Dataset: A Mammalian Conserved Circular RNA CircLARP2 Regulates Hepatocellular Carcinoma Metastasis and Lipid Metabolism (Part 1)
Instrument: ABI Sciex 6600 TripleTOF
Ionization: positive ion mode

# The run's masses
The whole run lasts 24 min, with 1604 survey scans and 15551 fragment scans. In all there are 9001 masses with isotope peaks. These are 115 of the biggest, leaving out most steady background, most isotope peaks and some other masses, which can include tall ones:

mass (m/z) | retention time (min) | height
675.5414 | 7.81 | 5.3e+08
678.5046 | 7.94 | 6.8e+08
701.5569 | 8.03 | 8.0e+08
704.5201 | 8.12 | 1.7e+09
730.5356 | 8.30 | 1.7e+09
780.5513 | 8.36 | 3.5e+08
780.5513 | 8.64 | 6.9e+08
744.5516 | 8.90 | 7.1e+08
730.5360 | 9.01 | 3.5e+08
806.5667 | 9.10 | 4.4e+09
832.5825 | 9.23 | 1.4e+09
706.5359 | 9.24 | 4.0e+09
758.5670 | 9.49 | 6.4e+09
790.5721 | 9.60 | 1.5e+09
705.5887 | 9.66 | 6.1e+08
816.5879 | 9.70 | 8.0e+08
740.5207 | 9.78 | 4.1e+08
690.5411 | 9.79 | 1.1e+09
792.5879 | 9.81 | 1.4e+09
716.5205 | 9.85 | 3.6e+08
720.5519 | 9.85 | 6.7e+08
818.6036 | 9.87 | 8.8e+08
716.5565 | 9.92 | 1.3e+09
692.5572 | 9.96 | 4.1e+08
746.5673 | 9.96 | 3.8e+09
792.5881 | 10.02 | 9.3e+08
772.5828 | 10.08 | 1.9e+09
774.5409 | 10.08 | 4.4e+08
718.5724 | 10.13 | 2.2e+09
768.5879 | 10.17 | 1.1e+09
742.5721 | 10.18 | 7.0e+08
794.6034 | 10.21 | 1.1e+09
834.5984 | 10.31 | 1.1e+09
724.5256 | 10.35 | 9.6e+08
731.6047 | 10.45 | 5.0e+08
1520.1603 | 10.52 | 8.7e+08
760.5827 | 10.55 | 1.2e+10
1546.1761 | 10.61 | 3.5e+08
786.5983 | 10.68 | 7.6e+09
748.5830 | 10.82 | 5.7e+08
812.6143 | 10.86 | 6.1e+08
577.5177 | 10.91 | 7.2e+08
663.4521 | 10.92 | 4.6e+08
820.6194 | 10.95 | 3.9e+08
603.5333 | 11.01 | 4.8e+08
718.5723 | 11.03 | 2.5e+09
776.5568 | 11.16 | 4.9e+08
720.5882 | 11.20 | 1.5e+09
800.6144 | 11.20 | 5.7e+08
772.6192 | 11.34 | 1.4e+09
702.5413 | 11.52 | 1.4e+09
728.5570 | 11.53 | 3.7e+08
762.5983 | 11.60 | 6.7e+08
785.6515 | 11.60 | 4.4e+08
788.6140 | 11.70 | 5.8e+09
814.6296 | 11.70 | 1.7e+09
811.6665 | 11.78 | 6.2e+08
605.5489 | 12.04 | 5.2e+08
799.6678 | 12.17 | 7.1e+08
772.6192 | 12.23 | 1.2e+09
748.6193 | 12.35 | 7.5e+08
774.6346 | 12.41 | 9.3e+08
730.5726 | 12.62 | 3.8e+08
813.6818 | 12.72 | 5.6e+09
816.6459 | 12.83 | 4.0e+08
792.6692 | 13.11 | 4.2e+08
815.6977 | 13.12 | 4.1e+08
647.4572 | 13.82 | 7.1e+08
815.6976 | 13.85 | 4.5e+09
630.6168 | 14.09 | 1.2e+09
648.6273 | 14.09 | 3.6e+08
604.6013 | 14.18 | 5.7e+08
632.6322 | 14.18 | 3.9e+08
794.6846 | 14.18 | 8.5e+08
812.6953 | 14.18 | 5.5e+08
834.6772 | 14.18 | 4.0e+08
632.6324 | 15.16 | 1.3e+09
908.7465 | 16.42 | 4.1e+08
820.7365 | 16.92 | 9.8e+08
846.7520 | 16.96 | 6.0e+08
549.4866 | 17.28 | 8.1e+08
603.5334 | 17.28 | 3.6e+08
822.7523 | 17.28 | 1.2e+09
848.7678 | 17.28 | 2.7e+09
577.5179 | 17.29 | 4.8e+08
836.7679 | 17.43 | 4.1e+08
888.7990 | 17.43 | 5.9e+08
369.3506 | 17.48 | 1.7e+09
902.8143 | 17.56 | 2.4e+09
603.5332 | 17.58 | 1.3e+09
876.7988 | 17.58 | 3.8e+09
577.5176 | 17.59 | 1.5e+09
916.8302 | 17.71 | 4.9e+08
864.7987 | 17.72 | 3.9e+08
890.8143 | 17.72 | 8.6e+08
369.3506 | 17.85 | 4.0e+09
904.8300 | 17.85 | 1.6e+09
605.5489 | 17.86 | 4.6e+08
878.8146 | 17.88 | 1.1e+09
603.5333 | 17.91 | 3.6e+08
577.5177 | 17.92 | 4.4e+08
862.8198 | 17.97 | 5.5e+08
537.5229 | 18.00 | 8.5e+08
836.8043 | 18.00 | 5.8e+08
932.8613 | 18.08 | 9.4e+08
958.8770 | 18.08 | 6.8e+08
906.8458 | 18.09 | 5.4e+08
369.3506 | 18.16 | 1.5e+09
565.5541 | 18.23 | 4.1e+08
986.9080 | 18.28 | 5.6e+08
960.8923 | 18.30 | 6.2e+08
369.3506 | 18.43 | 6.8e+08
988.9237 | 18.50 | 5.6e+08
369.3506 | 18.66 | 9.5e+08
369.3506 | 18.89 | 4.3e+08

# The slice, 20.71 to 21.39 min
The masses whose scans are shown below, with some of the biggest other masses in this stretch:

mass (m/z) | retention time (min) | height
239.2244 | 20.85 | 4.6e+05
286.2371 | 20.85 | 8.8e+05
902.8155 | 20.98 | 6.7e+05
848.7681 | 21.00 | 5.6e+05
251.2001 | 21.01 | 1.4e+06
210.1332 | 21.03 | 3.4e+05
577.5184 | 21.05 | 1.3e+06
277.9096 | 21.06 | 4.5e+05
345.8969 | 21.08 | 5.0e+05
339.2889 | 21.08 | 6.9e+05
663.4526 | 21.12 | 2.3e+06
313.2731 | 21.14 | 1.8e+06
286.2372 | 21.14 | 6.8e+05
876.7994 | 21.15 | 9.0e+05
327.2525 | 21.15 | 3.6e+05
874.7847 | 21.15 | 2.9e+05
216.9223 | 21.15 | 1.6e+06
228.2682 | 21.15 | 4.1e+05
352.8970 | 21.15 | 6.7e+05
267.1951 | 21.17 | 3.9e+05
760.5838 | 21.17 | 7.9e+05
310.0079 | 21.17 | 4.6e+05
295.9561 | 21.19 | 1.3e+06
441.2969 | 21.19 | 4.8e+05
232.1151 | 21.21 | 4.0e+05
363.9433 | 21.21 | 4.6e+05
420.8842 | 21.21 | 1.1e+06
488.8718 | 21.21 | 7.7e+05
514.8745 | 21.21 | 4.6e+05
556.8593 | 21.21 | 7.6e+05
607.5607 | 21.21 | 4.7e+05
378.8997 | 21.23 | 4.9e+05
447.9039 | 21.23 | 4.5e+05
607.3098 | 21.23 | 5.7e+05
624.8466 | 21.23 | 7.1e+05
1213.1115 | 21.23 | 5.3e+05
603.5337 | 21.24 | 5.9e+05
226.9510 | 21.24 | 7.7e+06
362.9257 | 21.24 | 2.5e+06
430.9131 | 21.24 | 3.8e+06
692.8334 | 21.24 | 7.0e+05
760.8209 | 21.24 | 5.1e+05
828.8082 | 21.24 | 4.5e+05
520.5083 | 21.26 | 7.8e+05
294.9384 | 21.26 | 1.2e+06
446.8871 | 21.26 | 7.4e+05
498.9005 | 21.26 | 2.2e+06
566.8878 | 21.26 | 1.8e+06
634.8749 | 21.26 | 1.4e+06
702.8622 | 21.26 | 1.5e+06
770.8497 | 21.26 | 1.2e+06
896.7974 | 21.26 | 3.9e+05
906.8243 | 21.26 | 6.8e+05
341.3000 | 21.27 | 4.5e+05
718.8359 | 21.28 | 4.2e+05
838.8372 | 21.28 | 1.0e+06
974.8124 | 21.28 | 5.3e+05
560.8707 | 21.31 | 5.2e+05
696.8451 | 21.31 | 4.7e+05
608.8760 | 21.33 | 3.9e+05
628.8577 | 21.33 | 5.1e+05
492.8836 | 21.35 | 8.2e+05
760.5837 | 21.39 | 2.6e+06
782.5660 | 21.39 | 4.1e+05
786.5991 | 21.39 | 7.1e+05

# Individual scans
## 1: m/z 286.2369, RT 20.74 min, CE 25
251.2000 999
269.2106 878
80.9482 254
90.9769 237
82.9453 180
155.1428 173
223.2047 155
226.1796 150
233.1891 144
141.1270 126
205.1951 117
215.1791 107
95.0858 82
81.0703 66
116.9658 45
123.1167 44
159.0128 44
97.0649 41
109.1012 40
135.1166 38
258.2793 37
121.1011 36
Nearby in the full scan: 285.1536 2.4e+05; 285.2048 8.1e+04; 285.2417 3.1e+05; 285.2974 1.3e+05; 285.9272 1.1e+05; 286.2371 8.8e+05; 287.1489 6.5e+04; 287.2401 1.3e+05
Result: Ion C16H32NO3+, likely [M+NH4]+ of C16H28O3; structure open. (p = 0.83).
Assigned peaks:
269.2106 = C16H29O3+ (NH3 lost)
251.2000 = C16H27O2+ (H2O + NH3 lost)
226.1796 = C13H24NO2+ (C3H8O lost)
215.1791 = C16H23+
205.1951 = C15H25+
155.1428 = C10H19O+ (C6H13NO2 lost)
141.1270 = C9H17O+ (C7H15NO2 lost)
123.1167 = C9H15+ (C7H17NO3 lost)
97.0649 = C6H9O+ (C10H23NO2 lost)
95.0858 = C7H11+ (C9H21NO3 lost)
81.0703 = C6H9+

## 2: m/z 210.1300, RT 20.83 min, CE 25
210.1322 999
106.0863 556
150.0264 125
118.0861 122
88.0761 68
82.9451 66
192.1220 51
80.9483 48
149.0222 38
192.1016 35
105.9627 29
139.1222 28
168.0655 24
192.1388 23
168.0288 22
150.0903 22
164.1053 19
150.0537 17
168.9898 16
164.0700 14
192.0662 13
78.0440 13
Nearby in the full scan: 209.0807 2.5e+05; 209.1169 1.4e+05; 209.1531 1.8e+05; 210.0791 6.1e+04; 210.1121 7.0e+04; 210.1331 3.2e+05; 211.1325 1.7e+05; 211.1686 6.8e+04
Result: Unknown.

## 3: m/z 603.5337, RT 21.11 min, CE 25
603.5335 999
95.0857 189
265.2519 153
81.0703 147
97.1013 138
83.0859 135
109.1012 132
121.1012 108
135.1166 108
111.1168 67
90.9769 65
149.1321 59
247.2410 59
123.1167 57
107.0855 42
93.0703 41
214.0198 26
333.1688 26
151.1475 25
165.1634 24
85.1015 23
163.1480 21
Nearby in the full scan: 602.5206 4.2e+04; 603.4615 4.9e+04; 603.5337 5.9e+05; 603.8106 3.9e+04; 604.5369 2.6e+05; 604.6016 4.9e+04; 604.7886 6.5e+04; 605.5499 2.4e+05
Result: Ion C39H71O4+, likely [M+H-H2O]+ of C39H72O5; structure open. (p = 0.93). Likely class: Glycerolipids.
Assigned peaks:
603.5335 = precursor
265.2519 = C18H33O+
165.1634 = C12H21+
163.1480 = C12H19+
151.1475 = C11H19+
149.1321 = C11H17+
135.1166 = C10H15+
123.1167 = C9H15+
121.1012 = C9H13+
111.1168 = C8H15+
109.1012 = C8H13+
107.0855 = C8H11+
97.1013 = C7H13+
95.0857 = C7H11+
93.0703 = C7H9+
85.1015 = C6H13+
83.0859 = C6H11+
81.0703 = C6H9+

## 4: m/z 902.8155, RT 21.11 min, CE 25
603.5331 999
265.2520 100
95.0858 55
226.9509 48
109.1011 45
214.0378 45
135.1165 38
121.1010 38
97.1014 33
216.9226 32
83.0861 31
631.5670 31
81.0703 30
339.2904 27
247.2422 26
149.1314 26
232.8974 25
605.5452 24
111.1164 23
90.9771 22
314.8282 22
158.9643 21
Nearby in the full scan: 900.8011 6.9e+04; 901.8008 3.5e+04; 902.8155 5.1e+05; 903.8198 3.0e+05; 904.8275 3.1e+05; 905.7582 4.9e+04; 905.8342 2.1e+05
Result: triacylglycerol; TG 54:3; C57H104O6; [M+NH4]+.
Assigned peaks:
603.5331 = C39H71O4+
265.2520 = C18H33O+
109.1011 = C8H13+
95.0858 = C7H11+

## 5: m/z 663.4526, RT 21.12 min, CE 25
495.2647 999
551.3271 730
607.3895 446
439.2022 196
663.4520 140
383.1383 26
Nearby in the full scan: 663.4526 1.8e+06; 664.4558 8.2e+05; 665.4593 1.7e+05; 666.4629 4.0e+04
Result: [M+H]+, C42H63O4P, CC(C)(C)c1ccc(OP(=O)(Oc2ccc(C(C)(C)C)cc2C(C)(C)C)Oc2ccc(C(C)(C)C)cc2C(C)(C)C)c(C(C)(C)C)c1, Tris(2,4-di-tert-butylphenyl)phosphate [level 2]. Belongs to Organic phosphoric acids and derivatives.
Assigned peaks:
663.4520 = precursor
607.3895 = C38H56O4P+ (C4H8 lost)
551.3271 = C34H48O4P+ (C8H16 lost)
495.2647 = C30H40O4P+ (C12H24 lost)
439.2022 = C26H32O4P+

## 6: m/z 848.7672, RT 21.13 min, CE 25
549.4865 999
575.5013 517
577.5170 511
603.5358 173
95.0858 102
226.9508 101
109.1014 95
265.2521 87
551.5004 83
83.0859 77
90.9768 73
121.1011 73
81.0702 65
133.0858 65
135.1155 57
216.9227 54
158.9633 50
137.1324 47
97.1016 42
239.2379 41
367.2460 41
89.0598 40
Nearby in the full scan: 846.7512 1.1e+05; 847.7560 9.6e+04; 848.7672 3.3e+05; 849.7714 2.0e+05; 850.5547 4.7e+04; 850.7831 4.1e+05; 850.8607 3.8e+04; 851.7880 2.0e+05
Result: Lipid: TG 50:2 (C53H98O6, [M+NH4]+).
Assigned peaks:
603.5358 = C39H71O4+
549.4865 = C35H65O4+
265.2521 = C18H33O+
239.2379 = C16H31O+
137.1324 = C10H17+
121.1011 = C9H13+
109.1014 = C8H13+
97.1016 = C7H13+
95.0858 = C7H11+
83.0859 = C6H11+
81.0702 = C6H9+

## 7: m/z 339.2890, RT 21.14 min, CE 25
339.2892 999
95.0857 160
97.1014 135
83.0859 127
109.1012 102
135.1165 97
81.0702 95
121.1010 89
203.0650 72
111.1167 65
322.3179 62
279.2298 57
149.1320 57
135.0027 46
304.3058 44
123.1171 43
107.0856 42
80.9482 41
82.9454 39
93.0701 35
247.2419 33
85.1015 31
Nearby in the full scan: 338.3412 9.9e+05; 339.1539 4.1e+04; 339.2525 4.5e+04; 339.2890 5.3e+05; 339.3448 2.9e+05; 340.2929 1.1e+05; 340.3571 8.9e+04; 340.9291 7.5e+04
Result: Composition C21H39O3+; not identified further. (p = 1.00). Likely class: Glycerolipids. Possibly formed in the source.
Assigned peaks:
339.2892 = precursor
247.2419 = C18H31+ (C3H8O3 lost)
149.1320 = C11H17+ (C10H22O3 lost)
135.1165 = C10H15+
123.1171 = C9H15+
121.1010 = C9H13+
111.1167 = C8H15+
109.1012 = C8H13+
107.0856 = C8H11+
97.1014 = C7H13+
95.0857 = C7H11+
93.0701 = C7H9+
85.1015 = C6H13+
83.0859 = C6H11+
81.0702 = C6H9+

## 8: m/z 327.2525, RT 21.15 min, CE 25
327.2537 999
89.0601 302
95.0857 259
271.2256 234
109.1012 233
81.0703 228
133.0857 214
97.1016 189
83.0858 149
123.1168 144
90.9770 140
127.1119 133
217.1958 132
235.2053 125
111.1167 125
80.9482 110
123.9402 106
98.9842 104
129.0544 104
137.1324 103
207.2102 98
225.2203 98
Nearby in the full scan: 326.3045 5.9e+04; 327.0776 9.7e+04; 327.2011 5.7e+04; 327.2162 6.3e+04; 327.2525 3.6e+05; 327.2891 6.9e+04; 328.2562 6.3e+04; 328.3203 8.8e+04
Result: Composition C19H35O4+; not identified further. (p = 0.97).
Assigned peaks:
327.2537 = precursor
235.2053 = C16H27O+ (C3H8O3 lost)
217.1958 = C16H25+
207.2102 = C15H27+ (C4H8O4 lost)
137.1324 = C10H17+ (C9H18O4 lost)
129.0544 = C6H9O3+ (C13H26O lost)
127.1119 = C8H15O+
123.1168 = C9H15+
111.1167 = C8H15+
109.1012 = C8H13+
97.1016 = C7H13+
95.0857 = C7H11+
83.0858 = C6H11+
81.0703 = C6H9+

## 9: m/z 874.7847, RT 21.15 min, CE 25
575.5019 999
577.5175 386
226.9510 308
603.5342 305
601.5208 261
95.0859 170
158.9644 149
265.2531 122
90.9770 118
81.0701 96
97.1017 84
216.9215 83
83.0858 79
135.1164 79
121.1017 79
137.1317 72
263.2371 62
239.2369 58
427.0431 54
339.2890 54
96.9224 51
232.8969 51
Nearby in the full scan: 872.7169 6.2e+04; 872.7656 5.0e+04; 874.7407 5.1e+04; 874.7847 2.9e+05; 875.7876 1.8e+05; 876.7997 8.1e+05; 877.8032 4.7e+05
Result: triacylglycerol; TG 52:3; C55H100O6; [M+NH4]+.
Assigned peaks:
603.5342 = C39H71O4+
601.5208 = C39H69O4+
339.2890 = C21H39O3+
265.2531 = C18H33O+
263.2371 = C18H31O+
239.2369 = C16H31O+
137.1317 = C10H17+
135.1164 = C10H15+
121.1017 = C9H13+
97.1017 = C7H13+
95.0859 = C7H11+
83.0858 = C6H11+
81.0701 = C6H9+

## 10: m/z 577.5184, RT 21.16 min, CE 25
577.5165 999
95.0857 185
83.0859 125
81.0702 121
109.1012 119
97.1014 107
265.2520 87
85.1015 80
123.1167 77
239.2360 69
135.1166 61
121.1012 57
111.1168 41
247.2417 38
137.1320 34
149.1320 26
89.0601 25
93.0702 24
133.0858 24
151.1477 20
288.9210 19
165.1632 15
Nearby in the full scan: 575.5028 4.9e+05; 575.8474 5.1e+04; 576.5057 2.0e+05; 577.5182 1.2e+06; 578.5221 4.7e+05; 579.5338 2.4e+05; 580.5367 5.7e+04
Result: Composition C37H69O4+; not identified further. (p = 1.00).
Assigned peaks:
577.5165 = precursor
265.2520 = C18H33O+
247.2417 = C18H31+
165.1632 = C12H21+
151.1477 = C11H19+
149.1320 = C11H17+
137.1320 = C10H17+
135.1166 = C10H15+
123.1167 = C9H15+
121.1012 = C9H13+
111.1168 = C8H15+
109.1012 = C8H13+
97.1014 = C7H13+
95.0857 = C7H11+
93.0702 = C7H9+
85.1015 = C6H13+
83.0859 = C6H11+
81.0702 = C6H9+

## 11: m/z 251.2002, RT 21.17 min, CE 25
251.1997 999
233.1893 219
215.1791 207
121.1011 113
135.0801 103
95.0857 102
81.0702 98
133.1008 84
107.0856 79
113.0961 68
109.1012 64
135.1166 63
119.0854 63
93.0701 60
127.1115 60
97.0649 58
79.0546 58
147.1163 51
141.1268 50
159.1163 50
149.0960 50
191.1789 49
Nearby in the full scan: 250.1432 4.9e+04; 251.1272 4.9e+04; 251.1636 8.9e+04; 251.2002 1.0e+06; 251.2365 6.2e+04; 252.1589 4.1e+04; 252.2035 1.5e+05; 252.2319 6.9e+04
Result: Composition C16H27O2+; not identified further. (p = 1.00).
Assigned peaks:
251.1997 = precursor
233.1893 = C16H25O+ (H2O lost)
215.1791 = C16H23+ (2 H2O lost)
191.1789 = C14H23+ (C2H4O2 lost)
149.0960 = C10H13O+ (C6H14O lost)
147.1163 = C11H15+ (C5H12O2 lost)
141.1268 = C9H17O+ (C7H10O lost)
135.1166 = C10H15+ (C6H12O2 lost)
135.0801 = C9H11O+ (C7H16O lost)
133.1008 = C10H13+ (C6H14O2 lost)
127.1115 = C8H15O+ (C8H12O lost)
121.1011 = C9H13+ (C7H14O2 lost)
119.0854 = C9H11+ (C7H16O2 lost)
113.0961 = C7H13O+ (C9H14O lost)
109.1012 = C8H13+ (C8H14O2 lost)
107.0856 = C8H11+ (C8H16O2 lost)
97.0649 = C6H9O+ (C10H18O lost)
95.0857 = C7H11+ (C9H16O2 lost)
93.0701 = C7H9+ (C9H18O2 lost)
81.0702 = C6H9+ (C10H18O2 lost)
79.0546 = C6H7+ (C10H20O2 lost)

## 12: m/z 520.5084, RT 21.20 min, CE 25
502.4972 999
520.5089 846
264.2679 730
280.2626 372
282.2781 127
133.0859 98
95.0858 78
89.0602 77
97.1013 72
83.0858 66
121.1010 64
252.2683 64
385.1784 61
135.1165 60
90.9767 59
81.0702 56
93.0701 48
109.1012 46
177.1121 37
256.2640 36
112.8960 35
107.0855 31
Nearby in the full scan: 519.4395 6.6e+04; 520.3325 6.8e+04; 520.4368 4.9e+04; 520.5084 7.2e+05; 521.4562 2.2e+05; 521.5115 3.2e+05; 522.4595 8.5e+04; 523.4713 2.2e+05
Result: The fragments point to ceramide: Cer 18:1;O2/16:0, C34H67NO3, [M+H-H2O]+.
Assigned peaks:
520.5089 = precursor
502.4972 = C34H64NO+ (H2O lost)
264.2679 = C18H34N+
252.2683 = C17H34N+
135.1165 = C10H15+
121.1010 = C9H13+
109.1012 = C8H13+
97.1013 = C7H13+
95.0858 = C7H11+
93.0701 = C7H9+
83.0858 = C6H11+
81.0702 = C6H9+

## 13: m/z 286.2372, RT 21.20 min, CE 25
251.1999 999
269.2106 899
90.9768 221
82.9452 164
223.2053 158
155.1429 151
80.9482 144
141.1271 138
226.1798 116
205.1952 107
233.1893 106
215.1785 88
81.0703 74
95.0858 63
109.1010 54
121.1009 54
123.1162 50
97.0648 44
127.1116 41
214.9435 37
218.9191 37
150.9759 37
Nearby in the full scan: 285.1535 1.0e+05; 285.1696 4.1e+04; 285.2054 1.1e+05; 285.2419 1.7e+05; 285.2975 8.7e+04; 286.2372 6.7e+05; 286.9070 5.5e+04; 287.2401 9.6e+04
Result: Ion C16H32NO3+, likely [M+NH4]+ of C16H28O3; structure open. (p = 0.83).
Assigned peaks:
269.2106 = C16H29O3+ (NH3 lost)
251.1999 = C16H27O2+ (H2O + NH3 lost)
233.1893 = C16H25O+ (2 H2O + NH3 lost)
226.1798 = C13H24NO2+ (C3H8O lost)
223.2053 = C15H27O+ (CH5NO2 lost)
205.1952 = C15H25+
155.1429 = C10H19O+ (C6H13NO2 lost)
141.1271 = C9H17O+ (C7H15NO2 lost)
127.1116 = C8H15O+ (C8H17NO2 lost)
123.1162 = C9H15+ (C7H17NO3 lost)
121.1009 = C9H13+
109.1010 = C8H13+ (C8H19NO3 lost)
97.0648 = C6H9O+ (C10H23NO2 lost)
95.0858 = C7H11+ (C9H21NO3 lost)
81.0703 = C6H9+

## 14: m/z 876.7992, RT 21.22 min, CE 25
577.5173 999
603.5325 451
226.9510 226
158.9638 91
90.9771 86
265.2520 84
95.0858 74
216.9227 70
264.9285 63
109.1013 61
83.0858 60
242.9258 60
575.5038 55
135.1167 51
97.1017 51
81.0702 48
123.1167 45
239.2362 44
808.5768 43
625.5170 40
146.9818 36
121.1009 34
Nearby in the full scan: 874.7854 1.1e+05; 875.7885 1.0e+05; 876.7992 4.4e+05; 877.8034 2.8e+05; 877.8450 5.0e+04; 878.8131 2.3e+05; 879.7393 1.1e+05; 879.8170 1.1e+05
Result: Lipid: TG 52:2 (C55H102O6, [M+NH4]+).
Assigned peaks:
575.5038 = C37H67O4+
265.2520 = C18H33O+
239.2362 = C16H31O+
135.1167 = C10H15+
123.1167 = C9H15+
109.1013 = C8H13+
97.1017 = C7H13+
95.0858 = C7H11+
83.0858 = C6H11+
81.0702 = C6H9+

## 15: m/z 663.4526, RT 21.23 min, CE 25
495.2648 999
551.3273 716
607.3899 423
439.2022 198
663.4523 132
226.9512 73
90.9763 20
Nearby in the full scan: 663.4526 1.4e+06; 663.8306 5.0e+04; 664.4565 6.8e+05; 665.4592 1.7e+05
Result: Putatively Tris(2,4-di-tert-butylphenyl)phosphate (C42H63O4P, [M+H]+): CC(C)(C)c1ccc(OP(=O)(Oc2ccc(C(C)(C)C)cc2C(C)(C)C)Oc2ccc(C(C)(C)C)cc2C(C)(C)C)c(C(C)(C)C)c1.
Assigned peaks:
663.4523 = precursor
607.3899 = C38H56O4P+ (C4H8 lost)
551.3273 = C34H48O4P+ (C8H16 lost)
495.2648 = C30H40O4P+ (C12H24 lost)
439.2022 = C26H32O4P+

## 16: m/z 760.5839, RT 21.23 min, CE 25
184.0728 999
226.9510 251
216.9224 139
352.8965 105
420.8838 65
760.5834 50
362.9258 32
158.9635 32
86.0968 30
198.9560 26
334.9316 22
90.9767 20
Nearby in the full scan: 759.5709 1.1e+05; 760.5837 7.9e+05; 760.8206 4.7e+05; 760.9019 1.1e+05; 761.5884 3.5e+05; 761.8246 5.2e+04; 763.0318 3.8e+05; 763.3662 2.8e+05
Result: PC 34:1, C42H82NO8P, [M+H]+; phosphatidylcholine by its class-specific fragments.
Assigned peaks:
760.5834 = precursor
184.0728 = C5H15NO4P+

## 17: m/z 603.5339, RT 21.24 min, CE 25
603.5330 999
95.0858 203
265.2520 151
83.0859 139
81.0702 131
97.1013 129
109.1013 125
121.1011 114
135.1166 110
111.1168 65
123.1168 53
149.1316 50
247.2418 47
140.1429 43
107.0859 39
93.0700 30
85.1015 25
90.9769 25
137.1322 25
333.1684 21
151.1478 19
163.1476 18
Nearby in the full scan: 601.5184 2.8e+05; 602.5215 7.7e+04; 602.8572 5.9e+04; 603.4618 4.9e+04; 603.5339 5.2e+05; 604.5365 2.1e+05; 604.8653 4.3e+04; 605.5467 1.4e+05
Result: Ion C39H71O4+, likely [M+H-H2O]+ of C39H72O5; structure open. (p = 0.93). Likely class: Glycerolipids.
Assigned peaks:
603.5330 = precursor
265.2520 = C18H33O+
247.2418 = C18H31+
163.1476 = C12H19+
151.1478 = C11H19+
149.1316 = C11H17+
137.1322 = C10H17+
135.1166 = C10H15+
123.1168 = C9H15+
121.1011 = C9H13+
111.1168 = C8H15+
109.1013 = C8H13+
107.0859 = C8H11+
97.1013 = C7H13+
95.0858 = C7H11+
93.0700 = C7H9+
85.1015 = C6H13+
83.0859 = C6H11+
81.0702 = C6H9+

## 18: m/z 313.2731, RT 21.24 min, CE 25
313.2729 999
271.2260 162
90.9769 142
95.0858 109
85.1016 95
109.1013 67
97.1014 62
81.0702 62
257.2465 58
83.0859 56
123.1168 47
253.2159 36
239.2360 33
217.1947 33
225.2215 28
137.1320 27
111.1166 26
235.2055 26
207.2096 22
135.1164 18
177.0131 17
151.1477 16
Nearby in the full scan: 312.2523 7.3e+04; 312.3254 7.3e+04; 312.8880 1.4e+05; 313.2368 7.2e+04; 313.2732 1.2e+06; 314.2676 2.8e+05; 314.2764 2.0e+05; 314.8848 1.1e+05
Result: Composition C19H37O3+; not identified further. Possibly formed in the source. (p = 1.00).
Assigned peaks:
313.2729 = precursor
271.2260 = C16H31O3+ (C3H6 lost)
253.2159 = C16H29O2+ (C3H8O lost)
235.2055 = C16H27O+
225.2215 = C15H29O+ (C4H8O2 lost)
217.1947 = C16H25+
151.1477 = C11H19+ (C8H18O3 lost)
137.1320 = C10H17+ (C9H20O3 lost)
135.1164 = C10H15+
123.1168 = C9H15+ (C10H22O3 lost)
111.1166 = C8H15+
109.1013 = C8H13+
97.1014 = C7H13+
95.0858 = C7H11+
85.1016 = C6H13+
83.0859 = C6H11+
81.0702 = C6H9+

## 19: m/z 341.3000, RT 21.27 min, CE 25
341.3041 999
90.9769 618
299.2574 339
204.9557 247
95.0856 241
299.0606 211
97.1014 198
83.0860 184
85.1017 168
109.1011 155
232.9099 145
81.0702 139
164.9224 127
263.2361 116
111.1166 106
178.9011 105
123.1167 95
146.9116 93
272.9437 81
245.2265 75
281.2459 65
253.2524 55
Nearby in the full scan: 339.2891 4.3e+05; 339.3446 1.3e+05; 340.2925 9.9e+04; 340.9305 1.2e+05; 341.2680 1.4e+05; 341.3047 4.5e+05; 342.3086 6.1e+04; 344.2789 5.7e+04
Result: By mass alone: 123.1167 C9H15+, 111.1166 C8H15+, 109.1011 C8H13+, 97.1014 C7H13+, 95.0856 C7H11+, 85.1017 C6H13+, 83.0860 C6H11+, 81.0702 C6H9+.

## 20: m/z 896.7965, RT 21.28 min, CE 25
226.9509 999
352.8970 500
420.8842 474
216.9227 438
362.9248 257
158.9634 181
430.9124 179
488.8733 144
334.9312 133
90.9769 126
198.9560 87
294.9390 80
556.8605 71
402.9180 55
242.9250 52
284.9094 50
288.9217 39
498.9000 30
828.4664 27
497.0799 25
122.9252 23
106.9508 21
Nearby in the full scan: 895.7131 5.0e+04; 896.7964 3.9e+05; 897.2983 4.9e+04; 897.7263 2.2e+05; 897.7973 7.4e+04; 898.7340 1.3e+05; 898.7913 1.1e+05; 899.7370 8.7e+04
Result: Likely salt cluster ion: C12H12O24ClNa14+. (p = 0.59)

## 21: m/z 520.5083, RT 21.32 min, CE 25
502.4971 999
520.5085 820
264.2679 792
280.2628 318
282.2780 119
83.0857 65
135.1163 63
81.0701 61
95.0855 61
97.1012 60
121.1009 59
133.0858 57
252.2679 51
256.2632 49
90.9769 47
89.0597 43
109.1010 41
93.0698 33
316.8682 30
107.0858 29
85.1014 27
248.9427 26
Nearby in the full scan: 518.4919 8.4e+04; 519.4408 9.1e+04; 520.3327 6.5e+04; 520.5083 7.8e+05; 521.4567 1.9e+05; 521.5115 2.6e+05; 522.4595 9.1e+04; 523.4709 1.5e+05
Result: ceramide; Cer 18:1;O2/16:0; C34H67NO3; [M+H-H2O]+. Double-bond positions are not determined.
Assigned peaks:
520.5085 = precursor
502.4971 = C34H64NO+ (H2O lost)
280.2628 = C18H34NO+
264.2679 = C18H34N+
256.2632 = C16H34NO+
252.2679 = C17H34N+
135.1163 = C10H15+
121.1009 = C9H13+
109.1010 = C8H13+
97.1012 = C7H13+
95.0855 = C7H11+
83.0857 = C6H11+
81.0701 = C6H9+

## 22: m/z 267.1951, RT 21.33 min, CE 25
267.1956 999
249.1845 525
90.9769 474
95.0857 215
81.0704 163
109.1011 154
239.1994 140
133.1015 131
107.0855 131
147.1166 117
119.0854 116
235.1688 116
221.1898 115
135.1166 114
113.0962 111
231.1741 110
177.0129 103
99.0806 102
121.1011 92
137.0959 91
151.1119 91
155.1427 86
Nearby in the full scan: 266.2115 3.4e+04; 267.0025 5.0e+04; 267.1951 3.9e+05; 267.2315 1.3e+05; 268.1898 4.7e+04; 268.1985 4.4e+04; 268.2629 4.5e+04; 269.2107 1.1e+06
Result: Composition C16H27O3+; not identified further. (p = 0.95).
Assigned peaks:
267.1956 = precursor
249.1845 = C16H25O2+ (H2O lost)
235.1688 = C15H23O2+ (CH4O lost)
231.1741 = C16H23O+ (2 H2O lost)
221.1898 = C15H25O+ (CH2O2 lost)
155.1427 = C10H19O+ (C6H8O2 lost)
151.1119 = C10H15O+ (C6H12O2 lost)
147.1166 = C11H15+ (C5H12O3 lost)
137.0959 = C9H13O+ (C7H14O2 lost)
135.1166 = C10H15+ (C6H12O3 lost)
133.1015 = C10H13+ (C6H14O3 lost)
121.1011 = C9H13+ (C7H14O3 lost)
119.0854 = C9H11+ (C7H16O3 lost)
113.0962 = C7H13O+ (C9H14O2 lost)
109.1011 = C8H13+ (C8H14O3 lost)
107.0855 = C8H11+ (C8H16O3 lost)
99.0806 = C6H11O+ (C10H16O2 lost)
95.0857 = C7H11+ (C9H16O3 lost)
81.0704 = C6H9+ (C10H18O3 lost)

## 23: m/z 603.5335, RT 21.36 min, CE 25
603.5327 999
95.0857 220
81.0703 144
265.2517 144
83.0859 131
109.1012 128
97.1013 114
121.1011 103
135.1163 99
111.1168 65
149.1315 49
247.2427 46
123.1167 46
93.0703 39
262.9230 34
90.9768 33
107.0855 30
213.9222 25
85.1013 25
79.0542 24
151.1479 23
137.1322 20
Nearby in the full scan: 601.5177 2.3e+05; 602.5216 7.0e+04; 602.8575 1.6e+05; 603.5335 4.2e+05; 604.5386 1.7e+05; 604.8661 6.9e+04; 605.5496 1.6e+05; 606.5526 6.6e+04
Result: Ion C39H71O4+, likely [M+H-H2O]+ of C39H72O5; structure open. (p = 0.92).
Assigned peaks:
603.5327 = precursor
247.2427 = C18H31+
151.1479 = C11H19+
137.1322 = C10H17+
135.1163 = C10H15+
123.1167 = C9H15+
121.1011 = C9H13+
111.1168 = C8H15+
109.1012 = C8H13+
107.0855 = C8H11+
97.1013 = C7H13+
95.0857 = C7H11+
93.0703 = C7H9+
85.1013 = C6H13+
83.0859 = C6H11+
81.0703 = C6H9+
79.0542 = C6H7+

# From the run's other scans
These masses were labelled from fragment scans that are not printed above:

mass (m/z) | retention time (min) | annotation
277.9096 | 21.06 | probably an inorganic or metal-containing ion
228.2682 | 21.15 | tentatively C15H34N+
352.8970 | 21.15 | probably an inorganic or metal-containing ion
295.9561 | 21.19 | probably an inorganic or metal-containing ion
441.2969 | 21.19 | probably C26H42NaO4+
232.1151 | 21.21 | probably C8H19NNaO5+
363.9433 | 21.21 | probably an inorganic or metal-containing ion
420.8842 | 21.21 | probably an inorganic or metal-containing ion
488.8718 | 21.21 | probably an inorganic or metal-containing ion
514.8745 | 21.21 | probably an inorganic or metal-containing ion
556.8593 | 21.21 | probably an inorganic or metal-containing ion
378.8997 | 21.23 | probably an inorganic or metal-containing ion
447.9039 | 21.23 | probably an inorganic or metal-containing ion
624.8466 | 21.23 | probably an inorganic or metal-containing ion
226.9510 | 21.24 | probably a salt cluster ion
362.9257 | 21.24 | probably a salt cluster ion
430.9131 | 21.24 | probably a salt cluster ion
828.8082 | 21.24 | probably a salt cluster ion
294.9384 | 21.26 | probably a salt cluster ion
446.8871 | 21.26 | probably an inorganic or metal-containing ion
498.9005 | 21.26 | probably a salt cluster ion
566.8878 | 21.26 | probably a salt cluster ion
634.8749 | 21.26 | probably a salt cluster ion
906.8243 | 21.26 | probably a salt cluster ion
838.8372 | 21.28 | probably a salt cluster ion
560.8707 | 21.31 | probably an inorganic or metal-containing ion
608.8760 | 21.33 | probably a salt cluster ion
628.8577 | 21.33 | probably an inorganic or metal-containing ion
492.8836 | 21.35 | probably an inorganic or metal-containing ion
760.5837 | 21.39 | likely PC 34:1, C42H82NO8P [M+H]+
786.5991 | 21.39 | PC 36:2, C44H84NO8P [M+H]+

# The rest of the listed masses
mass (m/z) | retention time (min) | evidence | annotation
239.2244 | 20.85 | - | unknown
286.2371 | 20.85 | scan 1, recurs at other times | probably C16H28O3 [M+NH4]+ (perhaps background, or a peak's tail)
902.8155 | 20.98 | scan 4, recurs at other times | TG 54:3, C57H104O6 [M+NH4]+ (perhaps background, or a peak's tail)
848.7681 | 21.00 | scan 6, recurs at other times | TG 50:2, C53H98O6 [M+NH4]+ (perhaps background, or a peak's tail)
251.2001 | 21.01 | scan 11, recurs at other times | C16H27O2+ (perhaps background, or a peak's tail)
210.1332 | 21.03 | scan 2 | unknown
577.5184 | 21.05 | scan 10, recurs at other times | C37H69O4+ (perhaps background, or a peak's tail)
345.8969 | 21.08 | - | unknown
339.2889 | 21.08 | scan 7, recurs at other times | C21H39O3+ (perhaps background, or a peak's tail)
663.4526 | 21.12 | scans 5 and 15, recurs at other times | putatively Tris(2,4-di-tert-butylphenyl)phosphate, C42H63O4P [M+H]+, usually a lab contaminant (perhaps background, or a peak's tail)
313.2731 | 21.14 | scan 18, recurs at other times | C19H37O3+ (perhaps background, or a peak's tail)
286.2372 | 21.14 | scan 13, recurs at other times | probably C16H28O3 [M+NH4]+ (perhaps background, or a peak's tail)
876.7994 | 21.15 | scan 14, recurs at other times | TG 52:2, C55H102O6 [M+NH4]+ (perhaps background, or a peak's tail)
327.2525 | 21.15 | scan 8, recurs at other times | C19H35O4+ (perhaps background, or a peak's tail)
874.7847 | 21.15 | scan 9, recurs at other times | TG 52:3, C55H100O6 [M+NH4]+ (perhaps background, or a peak's tail)
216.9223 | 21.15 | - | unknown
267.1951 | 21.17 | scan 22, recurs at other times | C16H27O3+ (perhaps background, or a peak's tail)
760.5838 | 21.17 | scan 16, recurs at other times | PC 34:1, C42H82NO8P [M+H]+ (perhaps background, or a peak's tail)
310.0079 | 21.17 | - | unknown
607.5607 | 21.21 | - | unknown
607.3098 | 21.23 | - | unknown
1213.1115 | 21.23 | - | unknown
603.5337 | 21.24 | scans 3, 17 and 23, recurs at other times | probably C39H72O5 [M+H-H2O]+ (perhaps background, or a peak's tail)
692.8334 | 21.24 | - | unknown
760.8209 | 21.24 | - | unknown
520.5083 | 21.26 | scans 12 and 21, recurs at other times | Cer 18:1;O2/16:0, C34H67NO3 [M+H-H2O]+ (perhaps background, or a peak's tail)
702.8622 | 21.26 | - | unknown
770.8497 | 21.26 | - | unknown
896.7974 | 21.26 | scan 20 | probably a salt cluster ion
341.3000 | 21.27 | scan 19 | unknown
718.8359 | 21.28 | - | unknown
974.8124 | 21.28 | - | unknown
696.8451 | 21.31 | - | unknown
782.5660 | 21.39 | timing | probably [M+Na]+ of the molecule that gives 760.5837 (likely PC 34:1)

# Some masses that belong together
- At 21.39 min, 2 masses probably come from one molecule, likely PC 34:1 (C42H82NO8P): 760.5837 [M+H]+ and 782.5660 [M+Na]+.